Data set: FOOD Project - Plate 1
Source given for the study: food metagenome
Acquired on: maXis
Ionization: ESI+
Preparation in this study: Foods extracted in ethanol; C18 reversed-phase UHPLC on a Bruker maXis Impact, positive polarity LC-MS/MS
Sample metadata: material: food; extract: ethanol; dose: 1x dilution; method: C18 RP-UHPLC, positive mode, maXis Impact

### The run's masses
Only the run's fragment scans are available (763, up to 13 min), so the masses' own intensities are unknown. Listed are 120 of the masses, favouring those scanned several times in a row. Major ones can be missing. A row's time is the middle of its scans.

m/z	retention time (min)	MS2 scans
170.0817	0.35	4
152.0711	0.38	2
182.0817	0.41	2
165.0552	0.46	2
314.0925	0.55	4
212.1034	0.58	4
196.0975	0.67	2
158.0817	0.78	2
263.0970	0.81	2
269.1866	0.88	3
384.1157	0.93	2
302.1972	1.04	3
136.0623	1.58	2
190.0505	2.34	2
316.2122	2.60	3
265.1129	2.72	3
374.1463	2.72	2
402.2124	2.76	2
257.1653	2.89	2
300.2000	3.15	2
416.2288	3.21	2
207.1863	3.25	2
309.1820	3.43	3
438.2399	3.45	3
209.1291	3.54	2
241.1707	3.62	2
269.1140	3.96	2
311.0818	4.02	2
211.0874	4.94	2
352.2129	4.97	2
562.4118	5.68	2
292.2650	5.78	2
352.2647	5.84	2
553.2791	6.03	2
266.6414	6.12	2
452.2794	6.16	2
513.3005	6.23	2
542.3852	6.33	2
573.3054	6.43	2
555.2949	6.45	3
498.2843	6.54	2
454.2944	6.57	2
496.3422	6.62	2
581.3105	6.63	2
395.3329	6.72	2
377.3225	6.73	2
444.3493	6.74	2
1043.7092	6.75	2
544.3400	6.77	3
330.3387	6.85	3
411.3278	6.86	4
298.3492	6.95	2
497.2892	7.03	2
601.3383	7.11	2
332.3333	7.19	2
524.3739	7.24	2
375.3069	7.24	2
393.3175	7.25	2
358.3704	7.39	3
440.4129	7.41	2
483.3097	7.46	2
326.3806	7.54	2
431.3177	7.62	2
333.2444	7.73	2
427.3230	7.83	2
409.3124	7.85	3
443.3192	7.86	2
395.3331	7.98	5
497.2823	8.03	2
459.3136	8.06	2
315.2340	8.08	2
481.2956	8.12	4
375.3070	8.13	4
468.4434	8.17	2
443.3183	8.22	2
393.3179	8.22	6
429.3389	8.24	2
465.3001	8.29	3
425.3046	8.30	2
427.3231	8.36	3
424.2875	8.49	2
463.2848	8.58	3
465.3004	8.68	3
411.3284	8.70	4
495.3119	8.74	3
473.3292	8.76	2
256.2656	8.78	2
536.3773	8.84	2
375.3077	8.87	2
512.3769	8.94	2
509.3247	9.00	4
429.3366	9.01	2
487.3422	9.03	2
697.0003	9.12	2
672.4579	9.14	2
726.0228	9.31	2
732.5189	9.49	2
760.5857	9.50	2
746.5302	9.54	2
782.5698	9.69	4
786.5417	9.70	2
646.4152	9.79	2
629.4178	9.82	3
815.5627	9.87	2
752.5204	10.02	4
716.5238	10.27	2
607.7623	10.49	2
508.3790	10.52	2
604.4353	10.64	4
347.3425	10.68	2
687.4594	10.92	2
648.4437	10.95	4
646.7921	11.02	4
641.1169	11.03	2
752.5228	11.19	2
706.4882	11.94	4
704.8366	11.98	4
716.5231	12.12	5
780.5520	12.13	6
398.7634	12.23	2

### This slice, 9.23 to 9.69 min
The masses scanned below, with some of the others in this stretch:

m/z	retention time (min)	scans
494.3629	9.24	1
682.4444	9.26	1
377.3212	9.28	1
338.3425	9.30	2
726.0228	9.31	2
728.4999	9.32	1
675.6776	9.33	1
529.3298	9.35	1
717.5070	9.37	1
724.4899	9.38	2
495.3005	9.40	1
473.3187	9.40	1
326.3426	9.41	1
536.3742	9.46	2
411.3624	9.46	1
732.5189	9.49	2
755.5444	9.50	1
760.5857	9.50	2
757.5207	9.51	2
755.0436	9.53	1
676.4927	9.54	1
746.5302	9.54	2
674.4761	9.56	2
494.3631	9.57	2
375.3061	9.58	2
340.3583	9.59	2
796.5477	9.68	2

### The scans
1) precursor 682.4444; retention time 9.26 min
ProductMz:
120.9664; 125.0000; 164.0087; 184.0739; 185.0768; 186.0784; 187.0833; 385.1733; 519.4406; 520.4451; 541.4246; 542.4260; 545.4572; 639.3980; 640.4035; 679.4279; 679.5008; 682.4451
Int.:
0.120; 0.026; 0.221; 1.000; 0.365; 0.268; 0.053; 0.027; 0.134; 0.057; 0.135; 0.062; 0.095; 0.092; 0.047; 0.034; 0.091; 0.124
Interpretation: Tentative composition C37H65NO8P+. Estimated probability 0.74. Likely class: Glycerophospholipids.
Peaks:
184.0739 C5H15NO4P+
519.4406 C33H59O4+
545.4572 C35H61O4+
682.4451 C37H65NO8P+ (precursor)

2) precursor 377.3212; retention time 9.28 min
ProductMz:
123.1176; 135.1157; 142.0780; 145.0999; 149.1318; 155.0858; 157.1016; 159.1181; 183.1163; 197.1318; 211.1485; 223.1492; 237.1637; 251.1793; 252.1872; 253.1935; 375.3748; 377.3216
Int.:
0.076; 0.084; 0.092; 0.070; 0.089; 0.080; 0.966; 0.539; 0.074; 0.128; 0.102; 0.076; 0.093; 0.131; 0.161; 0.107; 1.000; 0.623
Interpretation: Tentative composition C28H41+. Estimated probability 0.75.
Peaks:
123.1176 C9H15+
155.0858 C12H11+
157.1016 C12H13+
159.1181 C12H15+
211.1485 C16H19+
223.1492 C17H19+
237.1637 C18H21+
251.1793 C19H23+
252.1872 C19H24+•
377.3216 C28H41+ (precursor)

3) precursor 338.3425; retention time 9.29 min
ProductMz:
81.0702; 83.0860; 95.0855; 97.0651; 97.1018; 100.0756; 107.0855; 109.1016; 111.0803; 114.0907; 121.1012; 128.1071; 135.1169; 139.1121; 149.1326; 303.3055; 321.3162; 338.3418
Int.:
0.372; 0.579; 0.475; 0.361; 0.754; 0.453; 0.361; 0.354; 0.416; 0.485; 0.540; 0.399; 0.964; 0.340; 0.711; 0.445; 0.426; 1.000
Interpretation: Ion formula C22H44NO+; adduct and structure open. Estimated probability 1.00. Likely class: Fatty Acyls.
Peaks:
81.0702 C6H9+
83.0860 C6H11+
95.0855 C7H11+
97.0651 C6H9O+
97.1018 C7H13+
100.0756 C5H10NO+
107.0855 C8H11+
109.1016 C8H13+
111.0803 C7H11O+
114.0907 C6H12NO+
121.1012 C9H13+
128.1071 C7H14NO+
135.1169 C10H15+
139.1121 C9H15O+
149.1326 C11H17+
303.3055 C22H39+ loss of H2O + NH3
321.3162 C22H41O+ loss of NH3
338.3418 C22H44NO+ (precursor)

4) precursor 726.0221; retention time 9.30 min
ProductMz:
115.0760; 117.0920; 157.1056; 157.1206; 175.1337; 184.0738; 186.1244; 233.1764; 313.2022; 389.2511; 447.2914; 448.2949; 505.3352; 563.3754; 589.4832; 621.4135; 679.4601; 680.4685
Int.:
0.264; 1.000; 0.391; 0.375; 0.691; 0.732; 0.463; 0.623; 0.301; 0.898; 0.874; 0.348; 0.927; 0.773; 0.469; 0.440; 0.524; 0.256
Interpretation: Low-mass fragments fit 117.0920 C6H13O2+, 115.0760 C6H11O2+.

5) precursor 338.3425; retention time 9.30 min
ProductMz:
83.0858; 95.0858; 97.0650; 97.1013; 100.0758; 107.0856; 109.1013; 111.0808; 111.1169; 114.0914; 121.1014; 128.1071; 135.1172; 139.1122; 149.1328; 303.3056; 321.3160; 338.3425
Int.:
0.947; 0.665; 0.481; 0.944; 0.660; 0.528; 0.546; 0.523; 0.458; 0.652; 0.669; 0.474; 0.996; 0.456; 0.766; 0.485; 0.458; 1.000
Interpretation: Ion formula C22H44NO+; adduct and structure open. Estimated probability 1.00. Likely class: Fatty Acyls.
Peaks:
83.0858 C6H11+
95.0858 C7H11+
97.0650 C6H9O+
97.1013 C7H13+
100.0758 C5H10NO+
107.0856 C8H11+
109.1013 C8H13+
111.0808 C7H11O+
111.1169 C8H15+
114.0914 C6H12NO+
121.1014 C9H13+
128.1071 C7H14NO+
135.1172 C10H15+
139.1122 C9H15O+
149.1328 C11H17+
303.3056 C22H39+ loss of H2O + NH3
321.3160 C22H41O+ loss of NH3
338.3425 C22H44NO+ (precursor)

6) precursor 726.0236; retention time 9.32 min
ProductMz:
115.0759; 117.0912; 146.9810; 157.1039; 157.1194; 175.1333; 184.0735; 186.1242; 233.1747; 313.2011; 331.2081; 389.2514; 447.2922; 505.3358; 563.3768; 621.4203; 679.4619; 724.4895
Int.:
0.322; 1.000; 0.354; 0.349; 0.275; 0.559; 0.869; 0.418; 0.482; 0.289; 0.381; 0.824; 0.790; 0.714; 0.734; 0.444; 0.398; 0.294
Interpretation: Low-mass fragments fit 115.0759 C6H11O2+.

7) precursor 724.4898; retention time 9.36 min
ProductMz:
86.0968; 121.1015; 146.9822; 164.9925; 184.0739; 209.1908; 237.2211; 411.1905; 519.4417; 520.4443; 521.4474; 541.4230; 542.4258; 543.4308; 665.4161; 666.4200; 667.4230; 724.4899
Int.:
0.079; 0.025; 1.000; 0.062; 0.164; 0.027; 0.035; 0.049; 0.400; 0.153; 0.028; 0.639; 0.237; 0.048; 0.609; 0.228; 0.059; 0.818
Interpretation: Likely formula C38H72NO8P ([M+Na]+, ion C38H72NNaO8P+). Estimated probability 0.96. Likely class: Glycerophospholipids.
Peaks:
86.0968 C5H12N+
146.9822 C2H5NaO4P+
164.9925 C2H7NaO5P+
411.1905 C19H33NaO6P+
665.4161 C35H63NaO8P+ loss of C3H9N
724.4899 C38H72NNaO8P+ (precursor)

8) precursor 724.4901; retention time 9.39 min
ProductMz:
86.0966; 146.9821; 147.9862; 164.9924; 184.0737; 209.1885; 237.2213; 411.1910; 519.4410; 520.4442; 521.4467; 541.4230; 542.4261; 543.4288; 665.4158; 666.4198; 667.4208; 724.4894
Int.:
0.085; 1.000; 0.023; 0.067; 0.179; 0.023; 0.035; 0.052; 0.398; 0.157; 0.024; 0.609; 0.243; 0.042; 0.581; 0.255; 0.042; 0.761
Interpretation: Likely formula C38H72NO8P ([M+Na]+, ion C38H72NNaO8P+). Estimated probability 0.96. Likely class: Glycerophospholipids.
Peaks:
86.0966 C5H12N+
146.9821 C2H5NaO4P+
164.9924 C2H7NaO5P+
411.1910 C19H33NaO6P+
665.4158 C35H63NaO8P+ loss of C3H9N
724.4894 C38H72NNaO8P+ (precursor)

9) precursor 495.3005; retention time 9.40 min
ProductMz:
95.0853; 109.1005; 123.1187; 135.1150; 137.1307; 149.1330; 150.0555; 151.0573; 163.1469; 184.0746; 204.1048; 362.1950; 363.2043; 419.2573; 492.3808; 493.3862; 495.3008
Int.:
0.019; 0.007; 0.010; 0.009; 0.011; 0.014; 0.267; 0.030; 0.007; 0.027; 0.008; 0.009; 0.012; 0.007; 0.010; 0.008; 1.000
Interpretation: Ion formula C29H45NaO3P+; adduct and structure open. This ion alone may not settle the call.

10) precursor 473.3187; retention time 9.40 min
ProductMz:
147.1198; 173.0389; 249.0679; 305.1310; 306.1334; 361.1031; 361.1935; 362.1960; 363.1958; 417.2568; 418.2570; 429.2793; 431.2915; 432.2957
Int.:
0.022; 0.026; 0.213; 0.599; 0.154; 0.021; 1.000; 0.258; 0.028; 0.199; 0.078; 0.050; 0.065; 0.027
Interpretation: Likely formula C29H45O3P ([M+H]+, ion C29H46O3P+). Estimated probability 0.94. Likely class: Benzene and substituted derivatives.
Peaks:
249.0679 C13H14O3P+
305.1310 C17H22O3P+
361.1935 C21H30O3P+
417.2568 C25H38O3P+ loss of C4H8
Possible structures for C29H45O3P [M+H]+ (probability):
25% CC(C)(C)c1ccc(OP(C)(=O)Oc2ccc(C(C)(C)C)cc2C(C)(C)C)c(C(C)(C)C)c1
14% bis(2,4-ditert-butylphenyl) methyl phosphite, COP(Oc1ccc(C(C)(C)C)cc1C(C)(C)C)Oc1ccc(C(C)(C)C)cc1C(C)(C)C
11% Cc1cc(C(C)(C)C)c(OP(O)Oc2ccc(C(C)(C)C)cc2C(C)(C)C)c(C(C)(C)C)c1
50% something else

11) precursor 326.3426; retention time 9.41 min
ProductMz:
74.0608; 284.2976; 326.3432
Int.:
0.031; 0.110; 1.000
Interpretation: Ion formula C21H44NO+; adduct and structure open. A better scan would help confirm this.

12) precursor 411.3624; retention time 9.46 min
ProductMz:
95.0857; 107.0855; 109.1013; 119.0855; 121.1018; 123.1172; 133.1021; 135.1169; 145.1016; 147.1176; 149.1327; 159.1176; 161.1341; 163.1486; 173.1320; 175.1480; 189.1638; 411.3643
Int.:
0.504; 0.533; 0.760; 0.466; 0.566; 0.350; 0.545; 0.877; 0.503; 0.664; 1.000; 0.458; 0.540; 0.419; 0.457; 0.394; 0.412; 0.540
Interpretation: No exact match. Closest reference: 24(S)-hydroxycholesterol, CC(C)C(O)CCC(C)C1CCC2C3CC=C4CC(O)CCC4(C)C3CCC12C ([M+H-H2O]+ 385.3465), shifted by +26.0157 (+C2H2). Ion formula C29H47O+. Probably C2H2 more (two carbons and a double bond); the site is not known. The link is tentative.
Peaks:
95.0857 C7H11+
107.0855 C8H11+
109.1013 C8H13+
119.0855 C9H11+
121.1018 C9H13+
123.1172 C9H15+
133.1021 C10H13+
135.1169 C10H15+
145.1016 C11H13+
147.1176 C11H15+
149.1327 C11H17+
159.1176 C12H15+
163.1486 C12H19+
173.1320 C13H17+
175.1480 C13H19+
189.1638 C14H21+
411.3643 C29H47O+ (precursor)

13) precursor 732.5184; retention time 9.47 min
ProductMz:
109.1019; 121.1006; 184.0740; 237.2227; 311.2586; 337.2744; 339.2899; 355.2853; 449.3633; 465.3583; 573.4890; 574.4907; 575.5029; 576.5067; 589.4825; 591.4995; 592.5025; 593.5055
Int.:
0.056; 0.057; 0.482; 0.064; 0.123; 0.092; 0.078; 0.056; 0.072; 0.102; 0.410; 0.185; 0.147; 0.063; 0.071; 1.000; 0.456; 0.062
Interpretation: Ion formula C39H75NO9P+; adduct and structure open. Estimated probability 0.96. Likely class: Glycerophospholipids.
Peaks:
109.1019 C8H13+
121.1006 C9H13+
184.0740 C5H15NO4P+
237.2227 C16H29O+
311.2586 C19H35O3+
337.2744 C21H37O3+
339.2899 C21H39O3+
355.2853 C21H39O4+
449.3633 C28H49O4+
465.3583 C28H49O5+
573.4890 C37H65O4+
575.5029 C37H67O4+
589.4825 C37H65O5+
591.4995 C37H67O5+

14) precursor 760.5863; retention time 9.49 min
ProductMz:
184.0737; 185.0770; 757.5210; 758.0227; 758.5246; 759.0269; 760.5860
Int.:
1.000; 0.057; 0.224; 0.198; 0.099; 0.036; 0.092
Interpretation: [M+H]+ of PC 34:1, C42H82NO8P (rule-based lipid annotation).
Peaks:
184.0737 C5H15NO4P+
760.5860 C42H83NO8P+ (precursor)

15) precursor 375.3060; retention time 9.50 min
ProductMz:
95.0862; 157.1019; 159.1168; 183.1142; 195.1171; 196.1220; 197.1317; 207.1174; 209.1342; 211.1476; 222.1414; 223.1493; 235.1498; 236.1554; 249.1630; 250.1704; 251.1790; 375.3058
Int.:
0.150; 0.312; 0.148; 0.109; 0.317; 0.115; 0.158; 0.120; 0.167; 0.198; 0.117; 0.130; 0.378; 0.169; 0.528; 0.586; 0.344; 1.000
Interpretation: Low-mass fragments fit 159.1168 C12H15+, 157.1019 C12H13+, 95.0862 C7H11+.

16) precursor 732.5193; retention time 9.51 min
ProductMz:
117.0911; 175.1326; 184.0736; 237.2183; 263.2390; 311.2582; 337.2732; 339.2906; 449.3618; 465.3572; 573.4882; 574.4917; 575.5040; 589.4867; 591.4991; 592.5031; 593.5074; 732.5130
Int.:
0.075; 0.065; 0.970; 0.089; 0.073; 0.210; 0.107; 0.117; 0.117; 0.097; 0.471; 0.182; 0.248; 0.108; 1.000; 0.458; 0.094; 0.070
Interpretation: Ion formula C39H75NO9P+; adduct and structure open. Estimated probability 0.96. Likely class: Glycerophospholipids.
Peaks:
117.0911 C6H13O2+
175.1326 C9H19O3+
184.0736 C5H15NO4P+
263.2390 C18H31O+
311.2582 C19H35O3+
337.2732 C21H37O3+
339.2906 C21H39O3+
449.3618 C28H49O4+
465.3572 C28H49O5+
573.4882 C37H65O4+
575.5040 C37H67O4+
589.4867 C37H65O5+
591.4991 C37H67O5+
732.5130 C39H75NO9P+ (precursor)

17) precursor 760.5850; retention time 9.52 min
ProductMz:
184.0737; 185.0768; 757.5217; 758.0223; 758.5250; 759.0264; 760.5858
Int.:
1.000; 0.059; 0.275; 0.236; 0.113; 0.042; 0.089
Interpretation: phosphatidylcholine; PC 34:1; C42H82NO8P; [M+H]+.
Peaks:
184.0737 C5H15NO4P+
760.5858 C42H83NO8P+ (precursor)

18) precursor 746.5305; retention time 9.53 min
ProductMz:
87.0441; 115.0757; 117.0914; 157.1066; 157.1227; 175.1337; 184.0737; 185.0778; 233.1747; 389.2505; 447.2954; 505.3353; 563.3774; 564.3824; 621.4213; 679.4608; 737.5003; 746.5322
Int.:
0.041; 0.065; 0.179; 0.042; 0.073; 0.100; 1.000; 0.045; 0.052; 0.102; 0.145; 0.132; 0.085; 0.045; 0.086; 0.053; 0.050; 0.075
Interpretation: Low-mass fragments fit 117.0914 C6H13O2+, 115.0757 C6H11O2+.

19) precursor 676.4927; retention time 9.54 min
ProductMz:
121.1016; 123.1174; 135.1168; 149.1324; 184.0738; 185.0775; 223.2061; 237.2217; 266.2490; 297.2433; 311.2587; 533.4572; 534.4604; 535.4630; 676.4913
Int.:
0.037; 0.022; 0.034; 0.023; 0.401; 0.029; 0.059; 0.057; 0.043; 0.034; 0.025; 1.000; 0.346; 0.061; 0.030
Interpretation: Ion formula C36H71NO8P+; adduct and structure open. Estimated probability 0.97. Likely class: Glycerophospholipids.
Peaks:
184.0738 C5H15NO4P+
223.2061 C15H27O+
237.2217 C16H29O+
266.2490 C17H32NO+
533.4572 C34H61O4+
676.4913 C36H71NO8P+ (precursor)

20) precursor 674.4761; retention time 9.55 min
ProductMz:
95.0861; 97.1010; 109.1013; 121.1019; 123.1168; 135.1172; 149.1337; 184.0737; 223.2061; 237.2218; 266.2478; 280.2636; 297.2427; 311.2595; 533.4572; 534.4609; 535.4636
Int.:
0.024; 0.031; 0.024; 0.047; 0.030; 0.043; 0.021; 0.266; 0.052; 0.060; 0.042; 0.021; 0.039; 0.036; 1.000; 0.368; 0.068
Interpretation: Ion formula C36H69NO8P+; adduct and structure open. Estimated probability 0.99. Likely class: Glycerophospholipids.
Peaks:
121.1019 C9H13+
135.1172 C10H15+
184.0737 C5H15NO4P+
223.2061 C15H27O+
237.2218 C16H29O+
266.2478 C17H32NO+
533.4572 C34H61O4+

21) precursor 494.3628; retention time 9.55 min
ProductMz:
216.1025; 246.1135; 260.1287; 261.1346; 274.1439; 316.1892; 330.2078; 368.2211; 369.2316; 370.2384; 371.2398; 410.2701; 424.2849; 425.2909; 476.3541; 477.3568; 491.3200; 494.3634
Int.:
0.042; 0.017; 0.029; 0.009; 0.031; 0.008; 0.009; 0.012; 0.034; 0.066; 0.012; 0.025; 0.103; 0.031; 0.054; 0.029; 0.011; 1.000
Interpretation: Tentative composition C32H48NO3+. Estimated probability 0.63.
Peaks:
216.1025 C13H14NO2+
246.1135 C14H16NO3+
260.1287 C15H18NO3+
274.1439 C16H20NO3+
330.2078 C20H28NO3+
369.2316 C23H31NO3+•
370.2384 C23H32NO3+
410.2701 C26H36NO3+ loss of C6H12
424.2849 C27H38NO3+ loss of C5H10
476.3541 C32H46NO2+ loss of H2O
494.3634 C32H48NO3+ (precursor)

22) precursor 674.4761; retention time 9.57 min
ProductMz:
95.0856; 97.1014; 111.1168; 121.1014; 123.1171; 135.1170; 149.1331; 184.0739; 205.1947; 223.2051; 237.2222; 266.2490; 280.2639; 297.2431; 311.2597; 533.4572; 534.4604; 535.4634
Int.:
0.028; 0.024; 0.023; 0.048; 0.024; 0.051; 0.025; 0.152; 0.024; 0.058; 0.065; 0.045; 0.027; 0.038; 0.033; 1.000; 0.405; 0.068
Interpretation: Ion formula C36H69NO8P+; adduct and structure open. Estimated probability 0.99. Likely class: Glycerophospholipids.
Peaks:
121.1014 C9H13+
135.1170 C10H15+
184.0739 C5H15NO4P+
223.2051 C15H27O+
237.2222 C16H29O+
266.2490 C17H32NO+
533.4572 C34H61O4+

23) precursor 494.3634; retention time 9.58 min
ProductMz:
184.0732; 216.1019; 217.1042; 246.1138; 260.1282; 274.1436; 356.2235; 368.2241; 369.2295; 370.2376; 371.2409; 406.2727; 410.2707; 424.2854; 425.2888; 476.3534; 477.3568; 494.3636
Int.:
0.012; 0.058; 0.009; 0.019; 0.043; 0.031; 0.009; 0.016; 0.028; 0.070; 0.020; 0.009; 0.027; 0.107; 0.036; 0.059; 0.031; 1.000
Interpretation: Tentative composition C32H48NO3+. Estimated probability 0.63.
Peaks:
216.1019 C13H14NO2+
246.1138 C14H16NO3+
260.1282 C15H18NO3+
274.1436 C16H20NO3+
356.2235 C22H30NO3+
368.2241 C23H30NO3+
369.2295 C23H31NO3+•
370.2376 C23H32NO3+
410.2707 C26H36NO3+ loss of C6H12
424.2854 C27H38NO3+ loss of C5H10
476.3534 C32H46NO2+ loss of H2O
494.3636 C32H48NO3+ (precursor)

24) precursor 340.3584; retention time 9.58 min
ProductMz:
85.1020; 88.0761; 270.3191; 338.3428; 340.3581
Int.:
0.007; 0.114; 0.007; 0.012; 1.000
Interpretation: Likely formula C22H45NO ([M+H]+, ion C22H46NO+). Estimated probability 0.99.
Peaks:
85.1020 C6H13+
88.0761 C4H10NO+
340.3581 C22H46NO+ (precursor)
Possible structures for C22H45NO [M+H]+ (probability):
6% N-octadecylbutanamide, CCCCCCCCCCCCCCCCCCNC(=O)CCC
4% 2-methyl-N-octadecylpropanamide, CCCCCCCCCCCCCCCCCCNC(=O)C(C)C
3% 4-octadecylmorpholine, CCCCCCCCCCCCCCCCCCN1CCOCC1
87% something else

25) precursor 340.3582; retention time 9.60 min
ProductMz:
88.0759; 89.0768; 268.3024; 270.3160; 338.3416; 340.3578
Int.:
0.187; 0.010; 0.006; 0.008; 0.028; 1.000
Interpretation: Likely formula C22H45NO ([M+H]+, ion C22H46NO+). Estimated probability 0.98.
Peaks:
88.0759 C4H10NO+
270.3160 C18H40N+ loss of C4H6O
340.3578 C22H46NO+ (precursor)
Possible structures for C22H45NO [M+H]+ (probability):
11% N-octadecylbutanamide, CCCCCCCCCCCCCCCCCCNC(=O)CCC
6% 4-octadecylmorpholine, CCCCCCCCCCCCCCCCCCN1CCOCC1
3% 2-methyl-N-octadecylpropanamide, CCCCCCCCCCCCCCCCCCNC(=O)C(C)C
80% something else

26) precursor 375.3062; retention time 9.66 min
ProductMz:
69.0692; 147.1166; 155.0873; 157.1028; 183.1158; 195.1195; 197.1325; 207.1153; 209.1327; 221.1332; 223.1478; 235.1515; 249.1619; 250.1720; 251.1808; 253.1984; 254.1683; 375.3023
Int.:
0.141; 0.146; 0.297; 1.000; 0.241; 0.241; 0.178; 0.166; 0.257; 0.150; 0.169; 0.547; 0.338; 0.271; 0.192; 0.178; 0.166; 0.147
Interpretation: Low-mass fragments fit 147.1166 C11H15+.

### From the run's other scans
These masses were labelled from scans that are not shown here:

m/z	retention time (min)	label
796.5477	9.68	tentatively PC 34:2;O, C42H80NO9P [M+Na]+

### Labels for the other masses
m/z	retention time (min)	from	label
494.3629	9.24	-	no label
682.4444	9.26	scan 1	tentatively C37H65NO8P+
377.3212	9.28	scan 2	tentatively C28H41+
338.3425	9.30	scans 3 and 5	C22H44NO+
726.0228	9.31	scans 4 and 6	no label
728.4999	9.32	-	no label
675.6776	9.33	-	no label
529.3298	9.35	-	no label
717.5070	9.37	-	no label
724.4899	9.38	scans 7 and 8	probably C38H72NO8P [M+Na]+
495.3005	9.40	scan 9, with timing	probably [M+Na]+ of the molecule that gives 473.3187 (C29H45O3P)
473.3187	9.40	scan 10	probably C29H45O3P [M+H]+
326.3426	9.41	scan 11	probably C21H44NO+
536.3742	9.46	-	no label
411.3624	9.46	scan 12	C29H47O+
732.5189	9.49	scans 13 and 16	C39H75NO9P+
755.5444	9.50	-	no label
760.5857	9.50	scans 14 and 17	PC 34:1, C42H82NO8P [M+H]+
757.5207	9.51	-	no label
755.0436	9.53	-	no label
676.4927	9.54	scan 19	C36H71NO8P+
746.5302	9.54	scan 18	no label
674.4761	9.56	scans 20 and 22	C36H69NO8P+
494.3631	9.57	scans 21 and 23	tentatively C32H48NO3+
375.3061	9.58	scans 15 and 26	no label
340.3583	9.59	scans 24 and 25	probably C22H45NO [M+H]+

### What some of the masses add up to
- At 9.40 min, 2 masses probably come from one molecule, C29H45O3P: 473.3187 [M+H]+ and 495.3005 [M+Na]+.